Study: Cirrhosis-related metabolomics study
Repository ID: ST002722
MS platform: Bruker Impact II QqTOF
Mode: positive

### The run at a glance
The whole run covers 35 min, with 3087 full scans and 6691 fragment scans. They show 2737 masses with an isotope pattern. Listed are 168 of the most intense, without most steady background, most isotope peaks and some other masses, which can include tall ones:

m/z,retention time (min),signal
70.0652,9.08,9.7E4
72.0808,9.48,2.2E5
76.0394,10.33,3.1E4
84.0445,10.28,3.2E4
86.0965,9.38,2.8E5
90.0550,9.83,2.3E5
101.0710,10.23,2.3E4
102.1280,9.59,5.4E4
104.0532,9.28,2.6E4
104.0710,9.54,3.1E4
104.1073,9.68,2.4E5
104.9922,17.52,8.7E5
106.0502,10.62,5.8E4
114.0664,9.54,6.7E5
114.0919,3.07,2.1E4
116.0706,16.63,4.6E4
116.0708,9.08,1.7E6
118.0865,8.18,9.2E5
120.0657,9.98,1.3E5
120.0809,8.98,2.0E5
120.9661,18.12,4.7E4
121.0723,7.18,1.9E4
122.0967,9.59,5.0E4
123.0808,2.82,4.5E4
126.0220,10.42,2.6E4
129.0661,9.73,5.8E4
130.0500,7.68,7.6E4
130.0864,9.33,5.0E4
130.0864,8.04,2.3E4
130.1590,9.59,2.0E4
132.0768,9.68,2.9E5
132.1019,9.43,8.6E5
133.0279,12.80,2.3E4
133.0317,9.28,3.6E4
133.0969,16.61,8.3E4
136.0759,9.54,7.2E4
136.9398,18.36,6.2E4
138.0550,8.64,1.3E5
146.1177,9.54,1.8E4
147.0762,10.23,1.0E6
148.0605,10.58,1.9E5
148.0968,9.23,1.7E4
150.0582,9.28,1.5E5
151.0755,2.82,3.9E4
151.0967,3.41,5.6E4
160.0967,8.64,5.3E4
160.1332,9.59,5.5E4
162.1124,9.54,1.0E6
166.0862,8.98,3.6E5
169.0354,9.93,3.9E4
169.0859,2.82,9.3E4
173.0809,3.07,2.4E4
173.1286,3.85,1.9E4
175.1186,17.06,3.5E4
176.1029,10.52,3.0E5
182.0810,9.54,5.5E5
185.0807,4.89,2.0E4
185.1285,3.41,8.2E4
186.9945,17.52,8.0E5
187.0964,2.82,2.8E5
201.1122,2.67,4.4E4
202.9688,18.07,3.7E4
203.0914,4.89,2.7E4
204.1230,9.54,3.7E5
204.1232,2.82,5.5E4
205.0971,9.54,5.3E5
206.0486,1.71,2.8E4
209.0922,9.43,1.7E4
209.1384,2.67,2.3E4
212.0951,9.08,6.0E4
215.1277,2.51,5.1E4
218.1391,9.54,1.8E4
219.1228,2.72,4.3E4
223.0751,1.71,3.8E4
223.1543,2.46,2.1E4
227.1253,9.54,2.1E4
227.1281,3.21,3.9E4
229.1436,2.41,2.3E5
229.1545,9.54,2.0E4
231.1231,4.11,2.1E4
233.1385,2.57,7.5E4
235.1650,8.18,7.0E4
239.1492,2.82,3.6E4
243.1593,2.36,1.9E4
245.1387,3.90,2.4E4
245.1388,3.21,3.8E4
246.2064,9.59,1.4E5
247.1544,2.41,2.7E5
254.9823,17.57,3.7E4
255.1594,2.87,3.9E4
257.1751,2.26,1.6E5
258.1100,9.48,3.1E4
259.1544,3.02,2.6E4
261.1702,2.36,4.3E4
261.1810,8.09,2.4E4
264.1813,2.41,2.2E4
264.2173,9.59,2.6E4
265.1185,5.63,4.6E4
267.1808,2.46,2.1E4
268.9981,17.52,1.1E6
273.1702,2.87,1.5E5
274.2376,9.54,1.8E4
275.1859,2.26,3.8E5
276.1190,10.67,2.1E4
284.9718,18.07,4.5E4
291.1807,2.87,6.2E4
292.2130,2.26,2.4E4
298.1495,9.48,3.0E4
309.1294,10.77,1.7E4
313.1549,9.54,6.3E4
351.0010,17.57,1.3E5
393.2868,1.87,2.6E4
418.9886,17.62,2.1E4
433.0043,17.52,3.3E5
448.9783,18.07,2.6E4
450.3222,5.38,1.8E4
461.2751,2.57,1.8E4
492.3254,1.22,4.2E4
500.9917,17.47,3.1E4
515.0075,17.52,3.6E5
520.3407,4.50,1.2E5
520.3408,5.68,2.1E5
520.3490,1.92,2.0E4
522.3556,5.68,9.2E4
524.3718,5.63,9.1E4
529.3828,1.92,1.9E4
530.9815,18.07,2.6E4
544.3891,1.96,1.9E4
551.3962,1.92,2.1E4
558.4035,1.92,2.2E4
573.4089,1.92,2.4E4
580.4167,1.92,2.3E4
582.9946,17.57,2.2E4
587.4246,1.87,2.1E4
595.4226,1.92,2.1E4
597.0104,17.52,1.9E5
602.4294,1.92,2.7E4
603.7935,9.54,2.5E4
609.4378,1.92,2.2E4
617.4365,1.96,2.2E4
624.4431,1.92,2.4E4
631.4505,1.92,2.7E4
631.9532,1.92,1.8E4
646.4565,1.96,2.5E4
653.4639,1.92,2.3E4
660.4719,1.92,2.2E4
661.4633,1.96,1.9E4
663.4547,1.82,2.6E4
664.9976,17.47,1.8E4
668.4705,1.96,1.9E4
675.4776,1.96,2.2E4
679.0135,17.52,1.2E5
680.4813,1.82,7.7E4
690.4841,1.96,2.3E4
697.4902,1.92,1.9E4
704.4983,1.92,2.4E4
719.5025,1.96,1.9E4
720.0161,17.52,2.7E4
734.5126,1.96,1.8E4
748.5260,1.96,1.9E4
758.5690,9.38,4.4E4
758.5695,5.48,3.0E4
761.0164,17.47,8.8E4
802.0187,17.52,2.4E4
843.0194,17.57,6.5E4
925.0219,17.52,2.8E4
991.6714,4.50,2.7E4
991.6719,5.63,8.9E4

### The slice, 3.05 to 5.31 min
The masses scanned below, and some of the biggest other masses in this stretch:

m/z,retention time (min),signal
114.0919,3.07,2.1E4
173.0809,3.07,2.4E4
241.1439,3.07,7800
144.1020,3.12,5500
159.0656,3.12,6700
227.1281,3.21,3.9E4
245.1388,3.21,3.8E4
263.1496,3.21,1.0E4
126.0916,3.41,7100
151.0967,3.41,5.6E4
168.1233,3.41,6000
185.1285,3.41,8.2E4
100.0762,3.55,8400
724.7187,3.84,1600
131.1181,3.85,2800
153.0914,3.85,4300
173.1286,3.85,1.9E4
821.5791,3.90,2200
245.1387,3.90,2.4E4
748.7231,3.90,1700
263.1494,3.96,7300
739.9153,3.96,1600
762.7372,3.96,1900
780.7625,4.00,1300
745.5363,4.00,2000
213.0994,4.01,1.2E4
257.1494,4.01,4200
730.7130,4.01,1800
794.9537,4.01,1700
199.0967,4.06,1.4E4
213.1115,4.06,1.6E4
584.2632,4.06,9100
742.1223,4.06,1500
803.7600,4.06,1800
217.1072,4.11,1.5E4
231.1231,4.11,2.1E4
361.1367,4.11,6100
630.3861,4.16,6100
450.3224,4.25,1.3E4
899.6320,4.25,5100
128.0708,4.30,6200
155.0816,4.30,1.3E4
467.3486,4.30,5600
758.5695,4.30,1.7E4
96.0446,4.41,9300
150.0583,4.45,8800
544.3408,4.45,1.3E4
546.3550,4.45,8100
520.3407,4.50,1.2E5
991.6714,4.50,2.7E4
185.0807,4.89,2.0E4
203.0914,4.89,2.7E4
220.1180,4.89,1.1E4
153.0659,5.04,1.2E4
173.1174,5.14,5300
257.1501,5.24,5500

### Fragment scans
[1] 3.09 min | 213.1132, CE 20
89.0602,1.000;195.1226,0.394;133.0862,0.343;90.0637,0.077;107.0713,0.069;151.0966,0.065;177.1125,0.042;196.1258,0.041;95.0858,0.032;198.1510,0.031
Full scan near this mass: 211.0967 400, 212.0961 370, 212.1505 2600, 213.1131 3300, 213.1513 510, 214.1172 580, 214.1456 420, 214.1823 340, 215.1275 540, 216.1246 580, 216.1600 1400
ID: Ion formula C11H17O4+; adduct and structure open. May be an in-source fragment. (p = 0.93).
Annotated peaks:
- 89.0602 C4H9O2+ (C7H8O2 lost)
- 107.0713 C4H11O3+ (C7H6O lost)
- 133.0862 C6H13O3+ (C5H4O lost)

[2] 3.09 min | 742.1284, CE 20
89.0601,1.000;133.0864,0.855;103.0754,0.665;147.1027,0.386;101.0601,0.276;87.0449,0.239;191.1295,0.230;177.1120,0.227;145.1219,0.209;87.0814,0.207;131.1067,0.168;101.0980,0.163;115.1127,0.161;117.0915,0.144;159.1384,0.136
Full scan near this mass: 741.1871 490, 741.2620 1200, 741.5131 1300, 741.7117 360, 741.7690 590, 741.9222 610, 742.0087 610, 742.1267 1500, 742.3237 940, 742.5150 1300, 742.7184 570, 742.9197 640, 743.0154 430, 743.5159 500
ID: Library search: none. Formula: undetermined. Small ions: 147.1027 C7H15O3+, 115.1127 C7H15O+, 89.0601 C4H9O2+, 87.0814 C5H11O+, 87.0449 C4H7O2+. The spectrum may be mixed.

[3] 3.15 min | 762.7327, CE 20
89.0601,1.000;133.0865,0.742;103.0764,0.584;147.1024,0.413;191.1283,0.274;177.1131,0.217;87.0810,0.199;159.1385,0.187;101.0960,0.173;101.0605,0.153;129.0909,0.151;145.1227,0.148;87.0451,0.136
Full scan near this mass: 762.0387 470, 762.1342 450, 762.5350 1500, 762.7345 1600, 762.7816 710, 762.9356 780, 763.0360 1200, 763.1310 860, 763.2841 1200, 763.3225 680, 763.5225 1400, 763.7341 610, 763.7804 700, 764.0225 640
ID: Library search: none. Formula: undetermined. Small ions: 103.0764 C5H11O2+, 101.0605 C5H9O2+, 89.0601 C4H9O2+, 87.0451 C4H7O2+. The spectrum may be mixed.

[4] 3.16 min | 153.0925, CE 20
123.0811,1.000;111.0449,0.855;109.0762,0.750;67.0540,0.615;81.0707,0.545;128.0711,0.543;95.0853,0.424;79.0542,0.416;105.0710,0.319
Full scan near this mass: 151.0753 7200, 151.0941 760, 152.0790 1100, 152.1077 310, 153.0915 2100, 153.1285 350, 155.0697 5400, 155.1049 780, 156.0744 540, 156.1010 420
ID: Ion formula C9H13O2+; adduct and structure open. (p = 0.98).
Annotated peaks:
- 67.0540 C5H7+ (C4H6O2 lost)
- 79.0542 C6H7+ (C3H6O2 lost)
- 81.0707 C6H9+ (C3H4O2 lost)
- 95.0853 C7H11+ (C2H2O2 lost)
- 105.0710 C8H9+ (CH4O2 lost)
- 111.0449 C6H7O2+ (C3H6 lost)
- 123.0811 C8H11O+ (CH2O lost)

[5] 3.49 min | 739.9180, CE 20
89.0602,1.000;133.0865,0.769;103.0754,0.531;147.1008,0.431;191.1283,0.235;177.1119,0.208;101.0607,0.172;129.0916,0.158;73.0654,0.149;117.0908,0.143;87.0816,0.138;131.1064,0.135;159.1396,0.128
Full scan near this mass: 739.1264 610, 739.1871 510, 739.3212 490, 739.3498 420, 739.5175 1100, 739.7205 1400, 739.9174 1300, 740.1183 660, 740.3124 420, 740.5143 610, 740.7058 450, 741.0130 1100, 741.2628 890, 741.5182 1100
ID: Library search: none. Formula: undetermined. Small ions: 159.1396 C9H19O2+, 101.0607 C5H9O2+, 89.0602 C4H9O2+, 87.0816 C5H11O+. The spectrum may be mixed.

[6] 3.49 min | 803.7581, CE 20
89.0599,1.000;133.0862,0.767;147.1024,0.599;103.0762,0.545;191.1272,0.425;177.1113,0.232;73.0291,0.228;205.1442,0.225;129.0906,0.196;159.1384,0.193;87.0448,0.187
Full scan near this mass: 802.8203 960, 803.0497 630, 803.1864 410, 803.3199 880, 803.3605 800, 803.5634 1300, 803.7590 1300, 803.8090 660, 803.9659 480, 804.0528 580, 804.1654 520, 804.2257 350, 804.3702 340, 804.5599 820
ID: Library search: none. Formula: undetermined. Small ions: 89.0599 C4H9O2+, 87.0448 C4H7O2+, 73.0291 C3H5O2+. The spectrum may be mixed.

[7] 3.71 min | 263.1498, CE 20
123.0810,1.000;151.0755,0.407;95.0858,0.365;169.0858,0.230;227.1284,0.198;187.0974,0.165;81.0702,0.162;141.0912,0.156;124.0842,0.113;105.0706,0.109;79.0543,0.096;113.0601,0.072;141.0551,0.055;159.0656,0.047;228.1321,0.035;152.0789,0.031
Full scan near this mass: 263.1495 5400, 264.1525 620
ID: Likely formula C12H22O6 ([M+H]+, ion C12H23O6+). (p = 0.98).
Annotated peaks:
- 79.0543 C6H7+
- 81.0702 C6H9+ (C6H14O6 lost)
- 95.0858 C7H11+ (C5H12O6 lost)
- 105.0706 C8H9+
- 113.0601 C6H9O2+ (C6H14O4 lost)
- 123.0810 C8H11O+
- 141.0551 C7H9O3+
- 141.0912 C8H13O2+ (C4H10O4 lost)
- 151.0755 C9H11O2+
- 159.0656 C7H11O4+ (C5H12O2 lost)
- 169.0858 C9H13O3+
- 187.0974 C9H15O4+ (C3H8O2 lost)
- 227.1284 C12H19O4+ (2 H2O lost)

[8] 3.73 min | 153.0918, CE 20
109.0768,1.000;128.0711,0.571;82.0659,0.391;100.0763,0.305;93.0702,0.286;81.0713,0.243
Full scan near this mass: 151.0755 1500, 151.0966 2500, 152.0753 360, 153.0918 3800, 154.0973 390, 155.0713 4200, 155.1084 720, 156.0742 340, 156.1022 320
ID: Ion formula C9H13O2+; adduct and structure open. This scan alone may not settle the call. Some main peaks are unassigned, so the spectrum may be mixed.

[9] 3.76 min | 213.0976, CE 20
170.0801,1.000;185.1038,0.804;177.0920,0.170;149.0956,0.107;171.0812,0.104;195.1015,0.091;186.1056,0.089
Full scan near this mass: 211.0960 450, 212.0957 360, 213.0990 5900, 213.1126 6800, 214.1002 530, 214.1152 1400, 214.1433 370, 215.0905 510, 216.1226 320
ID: [M+H]+ of C8H12N4O3; best candidate, uncertain: CN(C=O)c1c(N)n(C)c(=O)n(C)c1=O. (p = 0.70) Class: Diazines. The spectrum may be mixed.
Annotated peaks:
- 170.0801 C6H10N4O2+•
- 185.1038 C7H13N4O2+ (CO lost)
Chance of each structure for C8H12N4O3 [M+H]+:
- CN(C=O)c1c(N)n(C)c(=O)n(C)c1=O: 0.70
- not listed: 0.30

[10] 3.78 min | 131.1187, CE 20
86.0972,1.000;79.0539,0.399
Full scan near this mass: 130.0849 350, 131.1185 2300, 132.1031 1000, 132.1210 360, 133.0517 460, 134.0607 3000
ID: Ion formula C6H15N2O+; adduct and structure open. May be an in-source fragment. (p = 0.98).
Annotated peaks:
- 86.0972 C5H12N+ (CH3NO lost)

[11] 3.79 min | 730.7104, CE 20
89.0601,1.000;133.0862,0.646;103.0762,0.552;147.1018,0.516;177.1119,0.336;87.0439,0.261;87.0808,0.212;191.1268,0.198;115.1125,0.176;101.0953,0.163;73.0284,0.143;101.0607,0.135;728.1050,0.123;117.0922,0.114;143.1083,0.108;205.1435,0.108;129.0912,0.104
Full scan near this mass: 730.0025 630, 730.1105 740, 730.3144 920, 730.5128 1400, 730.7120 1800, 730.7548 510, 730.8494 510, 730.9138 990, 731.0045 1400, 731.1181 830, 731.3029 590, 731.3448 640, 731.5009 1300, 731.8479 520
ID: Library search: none. Formula: undetermined. Small ions: 143.1083 C8H15O2+, 117.0922 C6H13O2+, 103.0762 C5H11O2+, 101.0607 C5H9O2+, 89.0601 C4H9O2+, 87.0439 C4H7O2+, 73.0284 C3H5O2+. The spectrum may be mixed.

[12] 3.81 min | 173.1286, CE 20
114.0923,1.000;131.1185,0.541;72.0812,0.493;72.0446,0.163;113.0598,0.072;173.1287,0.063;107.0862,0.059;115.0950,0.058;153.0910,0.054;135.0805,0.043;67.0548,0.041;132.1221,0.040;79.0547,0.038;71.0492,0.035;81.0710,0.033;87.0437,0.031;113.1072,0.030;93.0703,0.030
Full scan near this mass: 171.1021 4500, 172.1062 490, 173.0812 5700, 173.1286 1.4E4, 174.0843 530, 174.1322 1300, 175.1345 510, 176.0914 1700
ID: Likely formula C8H16N2O2 ([M+H]+, ion C8H17N2O2+). (p = 0.80). Class: Carboxylic acids and derivatives.
Annotated peaks:
- 67.0548 C5H7+ (C3H10N2O2 lost)
- 72.0446 C3H6NO+ (C5H11NO lost)
- 72.0812 C4H10N+ (C4H7NO2 lost)
- 113.0598 C6H9O2+ (C2H8N2 lost)
- 114.0923 C6H12NO+ (C2H5NO lost)
- 131.1185 C6H15N2O+ (C2H2O lost)
- 173.1287 C8H17N2O2+ precursor

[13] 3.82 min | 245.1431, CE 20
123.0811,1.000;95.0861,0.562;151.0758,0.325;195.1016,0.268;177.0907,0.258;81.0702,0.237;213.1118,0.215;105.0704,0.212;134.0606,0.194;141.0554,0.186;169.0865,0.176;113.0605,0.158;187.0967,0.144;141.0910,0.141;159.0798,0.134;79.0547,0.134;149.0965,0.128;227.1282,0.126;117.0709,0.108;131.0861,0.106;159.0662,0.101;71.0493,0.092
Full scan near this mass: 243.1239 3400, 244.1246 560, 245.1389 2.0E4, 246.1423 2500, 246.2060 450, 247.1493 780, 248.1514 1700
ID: Elutes with scan 7, and together they fit one molecule, C12H22O6, as [M+H]+ there and [M+H-H2O]+ here. From this scan alone: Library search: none. Formula: undetermined. Small ions: 95.0861 C7H11+, 81.0702 C6H9+, 79.0547 C6H7+.

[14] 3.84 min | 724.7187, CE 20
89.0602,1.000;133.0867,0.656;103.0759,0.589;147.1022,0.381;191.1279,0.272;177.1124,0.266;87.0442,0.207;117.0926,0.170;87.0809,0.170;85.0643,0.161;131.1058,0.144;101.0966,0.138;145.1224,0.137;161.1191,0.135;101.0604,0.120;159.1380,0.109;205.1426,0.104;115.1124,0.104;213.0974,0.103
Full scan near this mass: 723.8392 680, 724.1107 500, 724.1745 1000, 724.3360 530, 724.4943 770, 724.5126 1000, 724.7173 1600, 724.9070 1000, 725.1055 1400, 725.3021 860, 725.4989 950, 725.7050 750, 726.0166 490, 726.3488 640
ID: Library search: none. Formula: undetermined. Small ions: 117.0926 C6H13O2+, 89.0602 C4H9O2+, 87.0442 C4H7O2+. The spectrum may be mixed.

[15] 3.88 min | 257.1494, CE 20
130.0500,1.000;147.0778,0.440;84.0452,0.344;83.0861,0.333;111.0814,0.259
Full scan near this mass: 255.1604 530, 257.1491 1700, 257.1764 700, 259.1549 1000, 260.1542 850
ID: Likely formula C12H20N2O4 ([M+H]+, ion C12H21N2O4+). (p = 1.00). Class: Carboxylic acids and derivatives.
Annotated peaks:
- 83.0861 C6H11+ (C6H10N2O4 lost)
- 84.0452 C4H6NO+ (C8H15NO3 lost)
- 111.0814 C7H11O+ (C5H10N2O3 lost)
- 130.0500 C5H8NO3+ (C7H13NO lost)
- 147.0778 C5H11N2O3+ (C7H10O lost)

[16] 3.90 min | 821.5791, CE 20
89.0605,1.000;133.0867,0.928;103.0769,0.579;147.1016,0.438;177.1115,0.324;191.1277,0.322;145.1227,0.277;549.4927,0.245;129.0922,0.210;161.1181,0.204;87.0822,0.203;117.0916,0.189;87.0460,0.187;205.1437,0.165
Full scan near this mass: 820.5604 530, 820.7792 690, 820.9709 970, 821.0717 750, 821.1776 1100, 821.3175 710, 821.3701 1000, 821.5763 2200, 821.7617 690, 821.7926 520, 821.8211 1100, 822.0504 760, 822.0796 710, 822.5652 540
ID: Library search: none. Formula: undetermined. Small ions: 129.0922 C7H13O2+, 89.0605 C4H9O2+. The spectrum may be mixed.

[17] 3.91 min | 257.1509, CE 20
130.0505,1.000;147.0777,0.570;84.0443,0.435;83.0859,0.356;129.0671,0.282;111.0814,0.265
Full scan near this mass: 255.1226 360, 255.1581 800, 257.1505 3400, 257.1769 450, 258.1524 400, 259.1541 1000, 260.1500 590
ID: Likely formula C12H20N2O4 ([M+H]+, ion C12H21N2O4+). (p = 0.73). Class: Carboxylic acids and derivatives.
Annotated peaks:
- 83.0859 C6H11+ (C6H10N2O4 lost)
- 84.0443 C4H6NO+ (C8H15NO3 lost)
- 111.0814 C7H11O+ (C5H10N2O3 lost)
- 129.0671 C5H9N2O2+ (C7H12O2 lost)
- 130.0505 C5H8NO3+ (C7H13NO lost)
- 147.0777 C5H11N2O3+ (C7H10O lost)
Chance of each structure for C12H20N2O4 [M+H]+:
- N(2)-[(2E)-3-methylhex-2-enoyl]-glutamine, CCCC(C)=CC(=O)NC(CCC(N)=O)C(=O)O: 0.17
- 5-amino-2-(hept-2-enoylamino)-5-oxopentanoic acid, CCCCC=CC(=O)NC(CCC(N)=O)C(=O)O (in silico): 0.06
- not listed: 0.77

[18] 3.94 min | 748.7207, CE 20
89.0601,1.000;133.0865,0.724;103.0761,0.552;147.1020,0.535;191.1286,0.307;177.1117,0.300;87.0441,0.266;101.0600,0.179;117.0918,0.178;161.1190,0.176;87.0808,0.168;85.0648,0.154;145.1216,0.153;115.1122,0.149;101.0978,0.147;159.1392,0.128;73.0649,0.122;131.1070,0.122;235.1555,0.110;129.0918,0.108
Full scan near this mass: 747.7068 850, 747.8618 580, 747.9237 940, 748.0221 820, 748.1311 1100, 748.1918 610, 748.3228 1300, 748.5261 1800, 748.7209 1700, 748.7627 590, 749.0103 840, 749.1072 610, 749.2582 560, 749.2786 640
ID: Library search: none. Formula: undetermined. Small ions: 159.1392 C9H19O2+, 89.0601 C4H9O2+, 87.0441 C4H7O2+. The spectrum may be mixed.

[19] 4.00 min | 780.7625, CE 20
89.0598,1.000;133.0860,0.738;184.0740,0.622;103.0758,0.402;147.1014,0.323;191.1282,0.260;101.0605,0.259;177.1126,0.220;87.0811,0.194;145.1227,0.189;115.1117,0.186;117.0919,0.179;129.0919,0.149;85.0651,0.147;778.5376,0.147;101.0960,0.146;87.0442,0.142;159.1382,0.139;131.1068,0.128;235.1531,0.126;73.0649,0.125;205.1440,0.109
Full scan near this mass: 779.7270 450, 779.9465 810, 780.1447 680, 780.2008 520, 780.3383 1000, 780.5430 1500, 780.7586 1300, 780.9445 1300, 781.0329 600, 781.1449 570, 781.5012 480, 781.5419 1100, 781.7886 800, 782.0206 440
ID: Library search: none. Formula: undetermined. Small ions: 117.0919 C6H13O2+, 101.0605 C5H9O2+, 89.0598 C4H9O2+, 87.0442 C4H7O2+. The spectrum may be mixed.

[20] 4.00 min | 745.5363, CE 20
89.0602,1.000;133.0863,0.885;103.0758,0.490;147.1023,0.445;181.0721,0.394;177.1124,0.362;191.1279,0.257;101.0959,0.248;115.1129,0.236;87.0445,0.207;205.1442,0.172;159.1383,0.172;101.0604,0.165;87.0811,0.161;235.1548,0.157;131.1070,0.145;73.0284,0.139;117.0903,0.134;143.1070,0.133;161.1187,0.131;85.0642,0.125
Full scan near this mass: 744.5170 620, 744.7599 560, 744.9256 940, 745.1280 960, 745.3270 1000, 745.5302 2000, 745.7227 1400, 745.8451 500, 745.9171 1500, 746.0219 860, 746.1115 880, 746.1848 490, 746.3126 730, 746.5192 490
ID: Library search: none. Candidate ion formulas, none certain: C41H78O9P+, score 0.27. Small ions: 115.1129 C7H15O+, 89.0602 C4H9O2+, 87.0445 C4H7O2+, 73.0284 C3H5O2+. The spectrum may be mixed.

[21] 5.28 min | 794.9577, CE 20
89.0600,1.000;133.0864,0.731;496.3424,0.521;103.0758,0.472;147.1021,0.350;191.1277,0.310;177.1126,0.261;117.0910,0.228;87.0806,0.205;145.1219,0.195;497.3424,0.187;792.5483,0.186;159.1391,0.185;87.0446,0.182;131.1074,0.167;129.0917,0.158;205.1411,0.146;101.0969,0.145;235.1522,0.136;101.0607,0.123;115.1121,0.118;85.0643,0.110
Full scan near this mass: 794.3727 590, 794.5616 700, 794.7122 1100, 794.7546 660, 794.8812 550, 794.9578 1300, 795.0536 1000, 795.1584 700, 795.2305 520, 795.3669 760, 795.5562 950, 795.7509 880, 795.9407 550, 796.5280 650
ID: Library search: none. Formula: undetermined. Small ions: 159.1391 C9H19O2+, 101.0607 C5H9O2+, 89.0600 C4H9O2+, 87.0446 C4H7O2+. The spectrum may be mixed.

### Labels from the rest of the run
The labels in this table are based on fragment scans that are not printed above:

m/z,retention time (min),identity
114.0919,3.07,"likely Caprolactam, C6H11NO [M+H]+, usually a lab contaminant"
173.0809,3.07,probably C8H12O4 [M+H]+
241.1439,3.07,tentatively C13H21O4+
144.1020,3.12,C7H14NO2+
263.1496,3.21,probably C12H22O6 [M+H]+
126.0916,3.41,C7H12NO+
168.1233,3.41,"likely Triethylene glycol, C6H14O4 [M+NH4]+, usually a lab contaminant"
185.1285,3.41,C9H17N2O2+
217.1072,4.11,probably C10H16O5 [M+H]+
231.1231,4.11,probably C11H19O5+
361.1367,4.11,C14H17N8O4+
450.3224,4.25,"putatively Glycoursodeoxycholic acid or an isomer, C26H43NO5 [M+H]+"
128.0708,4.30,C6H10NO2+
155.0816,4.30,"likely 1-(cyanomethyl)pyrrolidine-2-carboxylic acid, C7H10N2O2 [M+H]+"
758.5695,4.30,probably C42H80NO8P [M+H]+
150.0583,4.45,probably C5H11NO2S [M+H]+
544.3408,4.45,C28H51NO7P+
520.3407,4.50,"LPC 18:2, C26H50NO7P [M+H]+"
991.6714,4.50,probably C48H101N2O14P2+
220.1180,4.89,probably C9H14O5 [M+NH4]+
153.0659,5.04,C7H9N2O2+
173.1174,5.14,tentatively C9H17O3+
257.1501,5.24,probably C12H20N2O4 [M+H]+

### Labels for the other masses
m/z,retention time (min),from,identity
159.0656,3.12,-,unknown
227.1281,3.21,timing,probably [M+H-2H2O]+ of the molecule that gives 263.1496 (C12H22O6)
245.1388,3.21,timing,probably [M+H-H2O]+ of the molecule that gives 263.1496 (C12H22O6)
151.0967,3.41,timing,"probably [M+H]+ of the molecule that gives 168.1233 (likely Triethylene glycol), usually a lab contaminant"
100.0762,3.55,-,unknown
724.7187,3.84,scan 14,unknown
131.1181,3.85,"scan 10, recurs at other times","probably C6H15N2O+ (perhaps background, or a peak's tail)"
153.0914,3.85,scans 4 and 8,C9H13O2+
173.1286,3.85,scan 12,probably C8H16N2O2 [M+H]+
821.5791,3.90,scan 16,unknown
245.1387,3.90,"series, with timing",probably [M+H-H2O]+ of the molecule that gives 263.1494 (C12H22O6)
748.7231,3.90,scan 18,unknown
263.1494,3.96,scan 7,probably C12H22O6 [M+H]+
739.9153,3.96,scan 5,unknown
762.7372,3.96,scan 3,unknown
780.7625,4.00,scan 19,unknown
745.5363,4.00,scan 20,unknown
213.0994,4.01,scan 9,"tentatively CN(C=O)c1c(N)n(C)c(=O)n(C)c1=O, C8H12N4O3 [M+H]+ (the spectrum may be mixed)"
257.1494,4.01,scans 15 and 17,probably C12H20N2O4 [M+H]+
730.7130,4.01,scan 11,unknown
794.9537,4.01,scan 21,unknown
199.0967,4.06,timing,probably [M+H-H2O]+ of the molecule that gives 217.1072 (C10H16O5)
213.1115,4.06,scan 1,probably C11H17O4+
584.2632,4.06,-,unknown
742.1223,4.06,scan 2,unknown
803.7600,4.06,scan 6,unknown
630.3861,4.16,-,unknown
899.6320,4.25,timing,probably [2M+H]+ of the molecule that gives 450.3224 (putatively Glycoursodeoxycholic acid or an isomer)
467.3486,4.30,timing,probably [M+NH4]+ of the molecule that gives 450.3224 (putatively Glycoursodeoxycholic acid or an isomer)
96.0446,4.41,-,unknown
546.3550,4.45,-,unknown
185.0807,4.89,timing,probably [M+H-H2O]+ of the molecule that gives 220.1180 (C9H14O5)
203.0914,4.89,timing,probably [M+H]+ of the molecule that gives 220.1180 (C9H14O5)

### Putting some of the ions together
- At 3.21 min, 3 masses probably come from one molecule, C12H22O6: 263.1496 [M+H]+, 245.1388 [M+H-H2O]+ and 227.1281 [M+H-2H2O]+.
- At 3.41 min, 2 masses probably come from one molecule, likely Triethylene glycol (C6H14O4), usually a lab contaminant: 168.1233 [M+NH4]+ and 151.0967 [M+H]+.
- At 3.96 min, 2 masses probably come from one molecule, C12H22O6: 263.1494 [M+H]+ and 245.1387 [M+H-H2O]+.
- At 4.11 min, 2 masses probably come from one molecule, C10H16O5: 217.1072 [M+H]+ and 199.0967 [M+H-H2O]+.
- At 4.25 min, 3 masses probably come from one molecule, putatively Glycoursodeoxycholic acid or an isomer (C26H43NO5): 450.3224 [M+H]+, 467.3486 [M+NH4]+ and 899.6320 [2M+H]+.
- At 4.89 min, 3 masses probably come from one molecule, C9H14O5: 220.1180 [M+NH4]+, 203.0914 [M+H]+ and 185.0807 [M+H-H2O]+.